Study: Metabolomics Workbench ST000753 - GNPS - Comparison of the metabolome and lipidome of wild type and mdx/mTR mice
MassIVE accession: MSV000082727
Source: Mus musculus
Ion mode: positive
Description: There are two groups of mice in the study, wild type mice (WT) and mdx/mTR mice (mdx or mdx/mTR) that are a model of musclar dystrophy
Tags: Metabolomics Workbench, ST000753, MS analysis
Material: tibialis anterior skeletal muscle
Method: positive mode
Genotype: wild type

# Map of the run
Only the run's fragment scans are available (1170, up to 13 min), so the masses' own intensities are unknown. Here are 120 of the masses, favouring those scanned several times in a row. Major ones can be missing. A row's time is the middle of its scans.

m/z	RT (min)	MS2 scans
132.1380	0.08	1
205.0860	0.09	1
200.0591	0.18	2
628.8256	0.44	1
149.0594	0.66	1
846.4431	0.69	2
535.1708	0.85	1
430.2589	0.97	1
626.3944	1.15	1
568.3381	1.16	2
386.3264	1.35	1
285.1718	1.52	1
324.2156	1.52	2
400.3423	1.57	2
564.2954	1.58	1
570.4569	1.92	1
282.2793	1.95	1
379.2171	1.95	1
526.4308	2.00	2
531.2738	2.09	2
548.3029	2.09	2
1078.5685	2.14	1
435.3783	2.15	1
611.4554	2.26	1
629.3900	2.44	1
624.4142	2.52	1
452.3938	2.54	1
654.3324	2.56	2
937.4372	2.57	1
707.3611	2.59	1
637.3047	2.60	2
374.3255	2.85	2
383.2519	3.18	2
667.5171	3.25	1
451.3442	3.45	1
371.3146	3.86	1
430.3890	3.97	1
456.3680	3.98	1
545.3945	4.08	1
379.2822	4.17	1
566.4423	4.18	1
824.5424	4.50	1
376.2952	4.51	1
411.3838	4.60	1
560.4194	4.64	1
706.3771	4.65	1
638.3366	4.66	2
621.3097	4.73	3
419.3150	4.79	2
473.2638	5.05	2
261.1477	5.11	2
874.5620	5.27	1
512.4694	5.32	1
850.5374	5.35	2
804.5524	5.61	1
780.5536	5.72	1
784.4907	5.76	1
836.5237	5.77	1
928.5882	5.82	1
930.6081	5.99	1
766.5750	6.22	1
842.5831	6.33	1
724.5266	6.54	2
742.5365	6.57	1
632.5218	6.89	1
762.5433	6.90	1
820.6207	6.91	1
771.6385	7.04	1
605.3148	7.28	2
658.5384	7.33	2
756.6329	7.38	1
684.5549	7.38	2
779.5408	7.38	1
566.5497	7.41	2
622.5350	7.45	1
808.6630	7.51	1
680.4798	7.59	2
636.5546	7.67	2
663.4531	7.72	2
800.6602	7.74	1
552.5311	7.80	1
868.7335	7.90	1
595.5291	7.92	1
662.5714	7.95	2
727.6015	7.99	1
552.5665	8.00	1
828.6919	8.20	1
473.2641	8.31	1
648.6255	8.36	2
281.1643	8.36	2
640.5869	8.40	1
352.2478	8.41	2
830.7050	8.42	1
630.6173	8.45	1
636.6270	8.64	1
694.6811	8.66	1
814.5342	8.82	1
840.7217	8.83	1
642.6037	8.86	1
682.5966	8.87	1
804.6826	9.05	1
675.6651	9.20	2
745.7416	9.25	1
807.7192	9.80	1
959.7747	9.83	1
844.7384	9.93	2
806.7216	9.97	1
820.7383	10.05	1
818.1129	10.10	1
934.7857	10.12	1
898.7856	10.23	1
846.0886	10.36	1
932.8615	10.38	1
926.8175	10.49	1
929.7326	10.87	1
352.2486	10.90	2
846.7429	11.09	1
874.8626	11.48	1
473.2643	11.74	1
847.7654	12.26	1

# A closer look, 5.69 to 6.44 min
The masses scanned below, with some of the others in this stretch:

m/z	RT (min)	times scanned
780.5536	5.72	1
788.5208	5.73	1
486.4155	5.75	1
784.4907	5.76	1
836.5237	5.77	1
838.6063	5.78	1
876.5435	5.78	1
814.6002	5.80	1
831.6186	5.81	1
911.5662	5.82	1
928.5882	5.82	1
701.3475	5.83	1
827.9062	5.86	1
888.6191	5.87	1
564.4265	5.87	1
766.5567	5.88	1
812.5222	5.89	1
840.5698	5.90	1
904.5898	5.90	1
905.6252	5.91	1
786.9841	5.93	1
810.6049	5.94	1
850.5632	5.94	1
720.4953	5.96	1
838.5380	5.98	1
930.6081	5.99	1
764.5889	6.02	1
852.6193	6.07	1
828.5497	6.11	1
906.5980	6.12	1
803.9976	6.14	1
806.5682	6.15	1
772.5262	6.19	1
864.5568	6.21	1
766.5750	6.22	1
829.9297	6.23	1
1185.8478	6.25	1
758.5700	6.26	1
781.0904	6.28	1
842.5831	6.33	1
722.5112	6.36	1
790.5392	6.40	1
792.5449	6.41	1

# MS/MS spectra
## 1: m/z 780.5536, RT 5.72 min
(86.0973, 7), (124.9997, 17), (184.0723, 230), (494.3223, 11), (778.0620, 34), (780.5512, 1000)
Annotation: [M+H]+ of PC 36:5, C44H78NO8P (rule-based lipid annotation).
Fragment ions: m/z 124.9997 C2H6O4P+; m/z 184.0723 C5H15NO4P+; m/z 494.3223 C24H49NO7P+; m/z 780.5512 precursor

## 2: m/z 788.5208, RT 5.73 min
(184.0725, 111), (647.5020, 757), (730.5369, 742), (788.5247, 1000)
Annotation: The ion is C45H75NO8P+.
Fragment ions: m/z 184.0725 C5H15NO4P+; m/z 647.5020 C43H67O4+ loss of C2H8NO4P; m/z 788.5247 precursor

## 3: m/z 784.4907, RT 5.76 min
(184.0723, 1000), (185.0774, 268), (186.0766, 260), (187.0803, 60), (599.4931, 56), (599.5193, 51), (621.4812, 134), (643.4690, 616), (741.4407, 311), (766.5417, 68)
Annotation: Tentative composition C43H72NNaO8P+.

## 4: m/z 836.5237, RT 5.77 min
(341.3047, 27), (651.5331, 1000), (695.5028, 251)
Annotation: Tentative composition C49H75NO8P+.
Fragment ions: m/z 651.5331 C43H71O4+ loss of C6H4NO4P; m/z 695.5028 C47H67O4+ loss of C2H8NO4P

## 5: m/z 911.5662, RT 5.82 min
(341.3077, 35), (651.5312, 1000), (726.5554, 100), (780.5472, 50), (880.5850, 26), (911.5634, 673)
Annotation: Tentative composition C49H84O13P+. This ion alone may not settle the call.
Fragment ions: m/z 726.5554 C42H79O7P+•; m/z 911.5634 precursor

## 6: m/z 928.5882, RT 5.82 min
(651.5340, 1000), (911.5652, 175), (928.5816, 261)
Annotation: A weak lead: PI 40:6, C49H83O13P, [M+NH4]+.
Fragment ions: m/z 911.5652 C49H84O13P+ loss of NH3; m/z 928.5816 precursor

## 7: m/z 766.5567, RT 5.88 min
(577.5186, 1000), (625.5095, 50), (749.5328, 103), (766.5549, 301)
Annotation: PG 34:1, C40H77O10P, [M+NH4]+; phosphatidylglycerol (or its isomer BMP) by its class-specific fragments.
Fragment ions: m/z 577.5186 C37H69O4+; m/z 749.5328 C40H78O10P+ loss of NH3; m/z 766.5549 precursor

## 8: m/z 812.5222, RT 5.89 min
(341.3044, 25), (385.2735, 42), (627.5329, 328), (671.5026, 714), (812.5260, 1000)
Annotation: Fragments are those of a phosphatidylethanolamine. Mass fits PE 42:10, C47H74NO8P, as [M+H]+.
Fragment ions: m/z 385.2735 C25H37O3+; m/z 627.5329 C41H71O4+ loss of C6H4NO4P; m/z 671.5026 C45H67O4+ loss of C2H8NO4P; m/z 812.5260 precursor

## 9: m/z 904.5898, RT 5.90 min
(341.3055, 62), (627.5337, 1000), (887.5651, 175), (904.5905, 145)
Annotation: Ion C47H87NO13P+, likely [M+NH4]+ of C47H83O13P; structure open.
Fragment ions: m/z 341.3055 C21H41O3+; m/z 627.5337 C41H71O4+; m/z 887.5651 C47H84O13P+ loss of NH3; m/z 904.5905 precursor

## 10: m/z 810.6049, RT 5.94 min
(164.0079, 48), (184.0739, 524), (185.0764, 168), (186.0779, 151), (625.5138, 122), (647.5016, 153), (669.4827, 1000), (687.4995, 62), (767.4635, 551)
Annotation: Lipid: PC 38:4 (C46H84NO8P, [M+H]+).
Fragment ions: m/z 184.0739 C5H15NO4P+; m/z 625.5138 C34H74O7P+ loss of C12H11NO; m/z 669.4827 C38H70O7P+ loss of C8H15NO

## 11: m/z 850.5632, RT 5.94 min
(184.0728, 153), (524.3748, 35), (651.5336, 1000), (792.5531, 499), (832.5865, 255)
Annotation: Ion C47H81NO10P+, likely [M+H]+ of C47H80NO10P; structure open.
Fragment ions: m/z 184.0728 C5H15NO4P+; m/z 792.5531 C45H79NO8P+ loss of C2H2O2
Possible structures for C47H80NO10P [M+H]+ (probability): 0.11 CCC=CCC=CCC=CCC=CCC=CCC=CCCC(=O)OC(COC(=O)CCCCCCCCCCCCCCCCC)COP(=O)(O)OCCNCC(=O)O; 0.89 other

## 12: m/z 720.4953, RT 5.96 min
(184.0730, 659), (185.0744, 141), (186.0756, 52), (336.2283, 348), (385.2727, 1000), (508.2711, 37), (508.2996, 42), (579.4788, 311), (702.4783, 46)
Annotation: The ion is C41H71NO7P+.
Fragment ions: m/z 184.0730 C5H15NO4P+; m/z 336.2283 C16H35NO4P+; m/z 579.4788 C39H63O3+ loss of C2H8NO4P

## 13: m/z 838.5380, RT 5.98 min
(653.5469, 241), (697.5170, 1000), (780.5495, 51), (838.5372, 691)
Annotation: phosphatidylethanolamine; PE 44:11; C49H76NO8P; [M+H]+.
Fragment ions: m/z 653.5469 C43H73O4+ loss of C6H4NO4P; m/z 697.5170 C47H69O4+ loss of C2H8NO4P; m/z 838.5372 precursor

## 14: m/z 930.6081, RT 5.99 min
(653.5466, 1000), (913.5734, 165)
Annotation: Ion C49H89NO13P+, likely [M+NH4]+ of C49H85O13P; structure open. Likely class: Glycerophospholipids.
Fragment ions: m/z 913.5734 C49H86O13P+ loss of NH3

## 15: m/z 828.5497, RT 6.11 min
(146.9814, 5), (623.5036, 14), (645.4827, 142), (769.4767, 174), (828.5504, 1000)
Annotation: Ion C46H80NNaO8P+, likely [M+Na]+ of C46H80NO8P; structure open.
Fragment ions: m/z 769.4767 C43H71NaO8P+ loss of C3H9N; m/z 828.5504 precursor

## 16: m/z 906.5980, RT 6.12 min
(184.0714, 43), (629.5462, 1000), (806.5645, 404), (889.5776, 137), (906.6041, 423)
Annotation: A weak lead: PI 38:4, C47H83O13P, [M+NH4]+. What was isolated is the M+2 isotope of that ion.

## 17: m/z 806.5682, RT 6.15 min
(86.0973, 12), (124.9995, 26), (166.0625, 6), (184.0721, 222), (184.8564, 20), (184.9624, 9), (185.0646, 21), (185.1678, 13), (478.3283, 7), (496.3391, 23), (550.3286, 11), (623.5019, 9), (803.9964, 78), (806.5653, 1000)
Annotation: Comes out with scan 15, and together they fit one molecule, C46H80NO8P, as [M+Na]+ there and [M+H]+ here. [M+H]+ of PC 38:6, C46H80NO8P (rule-based lipid annotation). Only the total of carbons and double bonds is known.
Fragment ions: m/z 86.0973 C5H12N+; m/z 124.9995 C2H6O4P+; m/z 184.0721 C5H15NO4P+; m/z 550.3286 C30H49NO6P+; m/z 806.5653 precursor

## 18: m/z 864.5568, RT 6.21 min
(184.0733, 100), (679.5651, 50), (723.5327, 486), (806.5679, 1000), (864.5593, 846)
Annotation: The ion is best explained as C51H79NO8P+.
Fragment ions: m/z 184.0733 C5H15NO4P+; m/z 679.5651 C45H75O4+ loss of C6H4NO4P; m/z 723.5327 C49H71O4+ loss of C2H8NO4P; m/z 864.5593 precursor

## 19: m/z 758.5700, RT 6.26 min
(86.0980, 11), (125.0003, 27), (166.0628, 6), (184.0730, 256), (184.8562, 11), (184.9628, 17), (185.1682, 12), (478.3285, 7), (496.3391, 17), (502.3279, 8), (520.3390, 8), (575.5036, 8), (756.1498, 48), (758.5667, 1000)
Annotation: Level 3: PC 34:2 | C42H80NO8P | [M+H]+.
Fragment ions: m/z 125.0003 C2H6O4P+; m/z 184.0730 C5H15NO4P+; m/z 496.3391 C24H51NO7P+; m/z 758.5667 precursor

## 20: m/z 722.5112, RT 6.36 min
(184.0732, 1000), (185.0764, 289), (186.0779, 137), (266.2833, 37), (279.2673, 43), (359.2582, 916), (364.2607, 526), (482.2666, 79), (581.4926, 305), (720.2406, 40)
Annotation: The ion is C41H73NO7P+.
Fragment ions: m/z 184.0732 C5H15NO4P+; m/z 279.2673 C19H35O+; m/z 359.2582 C23H35O3+; m/z 482.2666 C25H41NO6P+; m/z 581.4926 C39H65O3+ loss of C2H8NO4P

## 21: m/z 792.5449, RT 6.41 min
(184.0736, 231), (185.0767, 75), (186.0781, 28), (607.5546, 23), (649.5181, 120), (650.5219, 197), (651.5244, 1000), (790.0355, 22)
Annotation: Tentative composition C45H77NO8P+. What was isolated is the M+2 isotope of that ion.

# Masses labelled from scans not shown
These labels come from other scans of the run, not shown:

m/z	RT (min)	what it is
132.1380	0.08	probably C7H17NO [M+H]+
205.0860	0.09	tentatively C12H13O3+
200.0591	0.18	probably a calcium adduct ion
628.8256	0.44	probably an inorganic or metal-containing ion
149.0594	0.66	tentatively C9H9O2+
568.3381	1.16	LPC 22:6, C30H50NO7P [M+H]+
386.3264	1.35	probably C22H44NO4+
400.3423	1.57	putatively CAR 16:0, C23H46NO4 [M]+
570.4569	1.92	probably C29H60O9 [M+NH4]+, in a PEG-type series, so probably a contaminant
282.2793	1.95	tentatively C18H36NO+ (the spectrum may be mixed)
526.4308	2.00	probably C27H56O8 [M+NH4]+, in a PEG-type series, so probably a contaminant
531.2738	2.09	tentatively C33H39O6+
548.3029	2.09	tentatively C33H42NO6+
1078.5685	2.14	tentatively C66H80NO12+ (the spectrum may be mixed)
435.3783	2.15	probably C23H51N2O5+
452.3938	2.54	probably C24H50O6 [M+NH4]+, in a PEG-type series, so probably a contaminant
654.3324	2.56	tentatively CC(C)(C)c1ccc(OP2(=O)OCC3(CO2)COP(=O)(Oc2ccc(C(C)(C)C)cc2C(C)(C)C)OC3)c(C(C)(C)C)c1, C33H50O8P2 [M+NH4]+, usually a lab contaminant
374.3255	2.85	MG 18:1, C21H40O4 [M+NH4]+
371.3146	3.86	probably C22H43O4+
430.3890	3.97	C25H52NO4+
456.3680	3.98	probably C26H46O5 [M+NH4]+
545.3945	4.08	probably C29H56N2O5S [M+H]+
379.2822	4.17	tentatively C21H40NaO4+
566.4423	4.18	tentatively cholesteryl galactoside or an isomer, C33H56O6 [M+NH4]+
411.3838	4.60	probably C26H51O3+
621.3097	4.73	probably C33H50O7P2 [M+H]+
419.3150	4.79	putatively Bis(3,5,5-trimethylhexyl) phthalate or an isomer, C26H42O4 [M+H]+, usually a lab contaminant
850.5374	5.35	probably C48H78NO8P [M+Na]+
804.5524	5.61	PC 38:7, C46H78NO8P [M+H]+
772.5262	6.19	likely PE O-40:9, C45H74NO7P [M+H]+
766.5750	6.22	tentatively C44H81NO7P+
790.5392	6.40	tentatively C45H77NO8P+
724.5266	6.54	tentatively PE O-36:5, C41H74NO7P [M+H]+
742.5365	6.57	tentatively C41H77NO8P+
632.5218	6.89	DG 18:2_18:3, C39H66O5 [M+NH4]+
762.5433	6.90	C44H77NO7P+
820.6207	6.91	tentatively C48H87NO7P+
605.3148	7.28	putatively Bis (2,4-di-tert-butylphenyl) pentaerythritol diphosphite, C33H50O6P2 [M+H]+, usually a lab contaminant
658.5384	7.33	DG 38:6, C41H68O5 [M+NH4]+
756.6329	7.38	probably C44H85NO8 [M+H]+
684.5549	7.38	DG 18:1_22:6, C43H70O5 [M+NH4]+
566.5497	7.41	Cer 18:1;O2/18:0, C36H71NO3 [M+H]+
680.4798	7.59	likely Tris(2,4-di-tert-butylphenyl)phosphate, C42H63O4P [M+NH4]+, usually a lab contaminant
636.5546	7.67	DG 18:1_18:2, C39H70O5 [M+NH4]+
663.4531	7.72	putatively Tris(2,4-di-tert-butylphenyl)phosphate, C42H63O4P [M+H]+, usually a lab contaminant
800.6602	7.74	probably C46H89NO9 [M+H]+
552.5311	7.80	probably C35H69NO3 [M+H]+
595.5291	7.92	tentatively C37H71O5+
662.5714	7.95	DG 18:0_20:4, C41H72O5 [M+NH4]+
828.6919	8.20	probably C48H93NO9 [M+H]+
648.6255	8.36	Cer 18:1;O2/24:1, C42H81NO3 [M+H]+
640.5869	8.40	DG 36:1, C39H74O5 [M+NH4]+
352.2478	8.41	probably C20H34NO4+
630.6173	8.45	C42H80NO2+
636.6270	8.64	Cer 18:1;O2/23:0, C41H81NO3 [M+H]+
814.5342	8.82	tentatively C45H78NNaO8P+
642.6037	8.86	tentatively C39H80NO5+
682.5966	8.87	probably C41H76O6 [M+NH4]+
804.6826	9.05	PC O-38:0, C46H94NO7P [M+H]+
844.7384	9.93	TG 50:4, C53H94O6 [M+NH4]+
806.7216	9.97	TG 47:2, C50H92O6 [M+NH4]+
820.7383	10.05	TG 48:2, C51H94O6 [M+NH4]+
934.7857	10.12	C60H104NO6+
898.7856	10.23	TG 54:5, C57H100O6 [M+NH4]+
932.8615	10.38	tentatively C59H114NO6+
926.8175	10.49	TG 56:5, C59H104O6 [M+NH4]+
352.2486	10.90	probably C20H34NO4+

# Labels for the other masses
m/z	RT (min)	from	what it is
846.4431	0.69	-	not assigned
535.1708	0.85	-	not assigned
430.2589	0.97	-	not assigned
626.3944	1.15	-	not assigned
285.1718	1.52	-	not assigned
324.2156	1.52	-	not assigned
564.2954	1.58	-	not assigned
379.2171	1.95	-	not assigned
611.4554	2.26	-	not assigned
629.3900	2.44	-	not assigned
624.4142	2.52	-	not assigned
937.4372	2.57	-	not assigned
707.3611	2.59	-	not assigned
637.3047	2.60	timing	probably [M+H]+ of the molecule that gives 654.3324 (C33H50O8P2), usually a lab contaminant
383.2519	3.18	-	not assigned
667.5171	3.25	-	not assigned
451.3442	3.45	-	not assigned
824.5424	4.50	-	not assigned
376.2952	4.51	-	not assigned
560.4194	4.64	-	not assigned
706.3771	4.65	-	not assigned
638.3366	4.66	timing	probably [M+NH4]+ of the molecule that gives 621.3097 (C33H50O7P2)
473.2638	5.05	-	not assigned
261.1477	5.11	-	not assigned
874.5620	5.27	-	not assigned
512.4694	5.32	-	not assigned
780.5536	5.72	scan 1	PC 36:5, C44H78NO8P [M+H]+
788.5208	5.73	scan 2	C45H75NO8P+
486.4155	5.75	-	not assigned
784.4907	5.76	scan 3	tentatively C43H72NNaO8P+
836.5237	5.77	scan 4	tentatively C49H75NO8P+
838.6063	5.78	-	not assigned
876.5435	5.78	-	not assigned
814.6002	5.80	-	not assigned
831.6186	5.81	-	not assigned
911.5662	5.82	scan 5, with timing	probably [M+H]+ of the molecule that gives 928.5882 (tentatively PI 40:6)
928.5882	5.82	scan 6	tentatively PI 40:6, C49H83O13P [M+NH4]+
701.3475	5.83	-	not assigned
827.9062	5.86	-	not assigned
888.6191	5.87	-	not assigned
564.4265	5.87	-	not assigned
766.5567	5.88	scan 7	PG 34:1 or its isomer BMP, C40H77O10P [M+NH4]+
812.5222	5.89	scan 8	PE 42:10, C47H74NO8P [M+H]+
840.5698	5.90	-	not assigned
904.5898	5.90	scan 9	probably C47H83O13P [M+NH4]+
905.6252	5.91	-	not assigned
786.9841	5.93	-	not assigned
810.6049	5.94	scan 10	PC 38:4, C46H84NO8P [M+H]+
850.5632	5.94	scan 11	probably C47H80NO10P [M+H]+
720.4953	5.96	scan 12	C41H71NO7P+
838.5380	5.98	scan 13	PE 44:11, C49H76NO8P [M+H]+
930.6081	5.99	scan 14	probably C49H85O13P [M+NH4]+
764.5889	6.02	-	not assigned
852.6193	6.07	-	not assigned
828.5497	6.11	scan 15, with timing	probably [M+Na]+ of the molecule that gives 806.5682 (PC 38:6)
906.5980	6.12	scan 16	perhaps an isotope peak of C47H87NO13P+
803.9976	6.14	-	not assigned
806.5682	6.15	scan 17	PC 38:6, C46H80NO8P [M+H]+
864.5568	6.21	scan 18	C51H79NO8P+
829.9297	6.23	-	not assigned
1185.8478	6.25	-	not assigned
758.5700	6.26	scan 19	PC 34:2, C42H80NO8P [M+H]+
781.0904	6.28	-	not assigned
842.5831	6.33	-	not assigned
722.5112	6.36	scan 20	C41H73NO7P+
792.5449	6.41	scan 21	perhaps an isotope peak of C45H77NO8P+
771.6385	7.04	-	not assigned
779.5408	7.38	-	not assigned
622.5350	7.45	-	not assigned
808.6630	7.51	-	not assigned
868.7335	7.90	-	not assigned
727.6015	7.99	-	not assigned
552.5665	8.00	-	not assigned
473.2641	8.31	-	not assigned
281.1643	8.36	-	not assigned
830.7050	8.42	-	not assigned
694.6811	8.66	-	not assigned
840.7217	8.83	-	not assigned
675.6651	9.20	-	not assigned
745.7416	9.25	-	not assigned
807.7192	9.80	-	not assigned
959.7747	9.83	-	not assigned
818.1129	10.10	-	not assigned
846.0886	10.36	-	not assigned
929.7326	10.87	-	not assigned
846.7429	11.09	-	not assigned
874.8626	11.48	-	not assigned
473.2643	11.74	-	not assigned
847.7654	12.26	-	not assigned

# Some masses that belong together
- At 2.56 min, 2 masses probably come from one molecule, tentatively CC(C)(C)c1ccc(OP2(=O)OCC3(CO2)COP(=O)(Oc2ccc(C(C)(C)C)cc2C(C)(C)C)OC3)c(C(C)(C)C)c1 (C33H50O8P2), usually a lab contaminant: 654.3324 [M+NH4]+ and 637.3047 [M+H]+.
- At 4.73 min, 2 masses probably come from one molecule, C33H50O7P2: 621.3097 [M+H]+ and 638.3366 [M+NH4]+.
- At 5.82 min, 2 masses probably come from one molecule, tentatively PI 40:6 (C49H83O13P): 928.5882 [M+NH4]+ and 911.5662 [M+H]+.
- At 6.15 min, 2 masses probably come from one molecule, PC 38:6 (C46H80NO8P): 806.5682 [M+H]+ and 828.5497 [M+Na]+.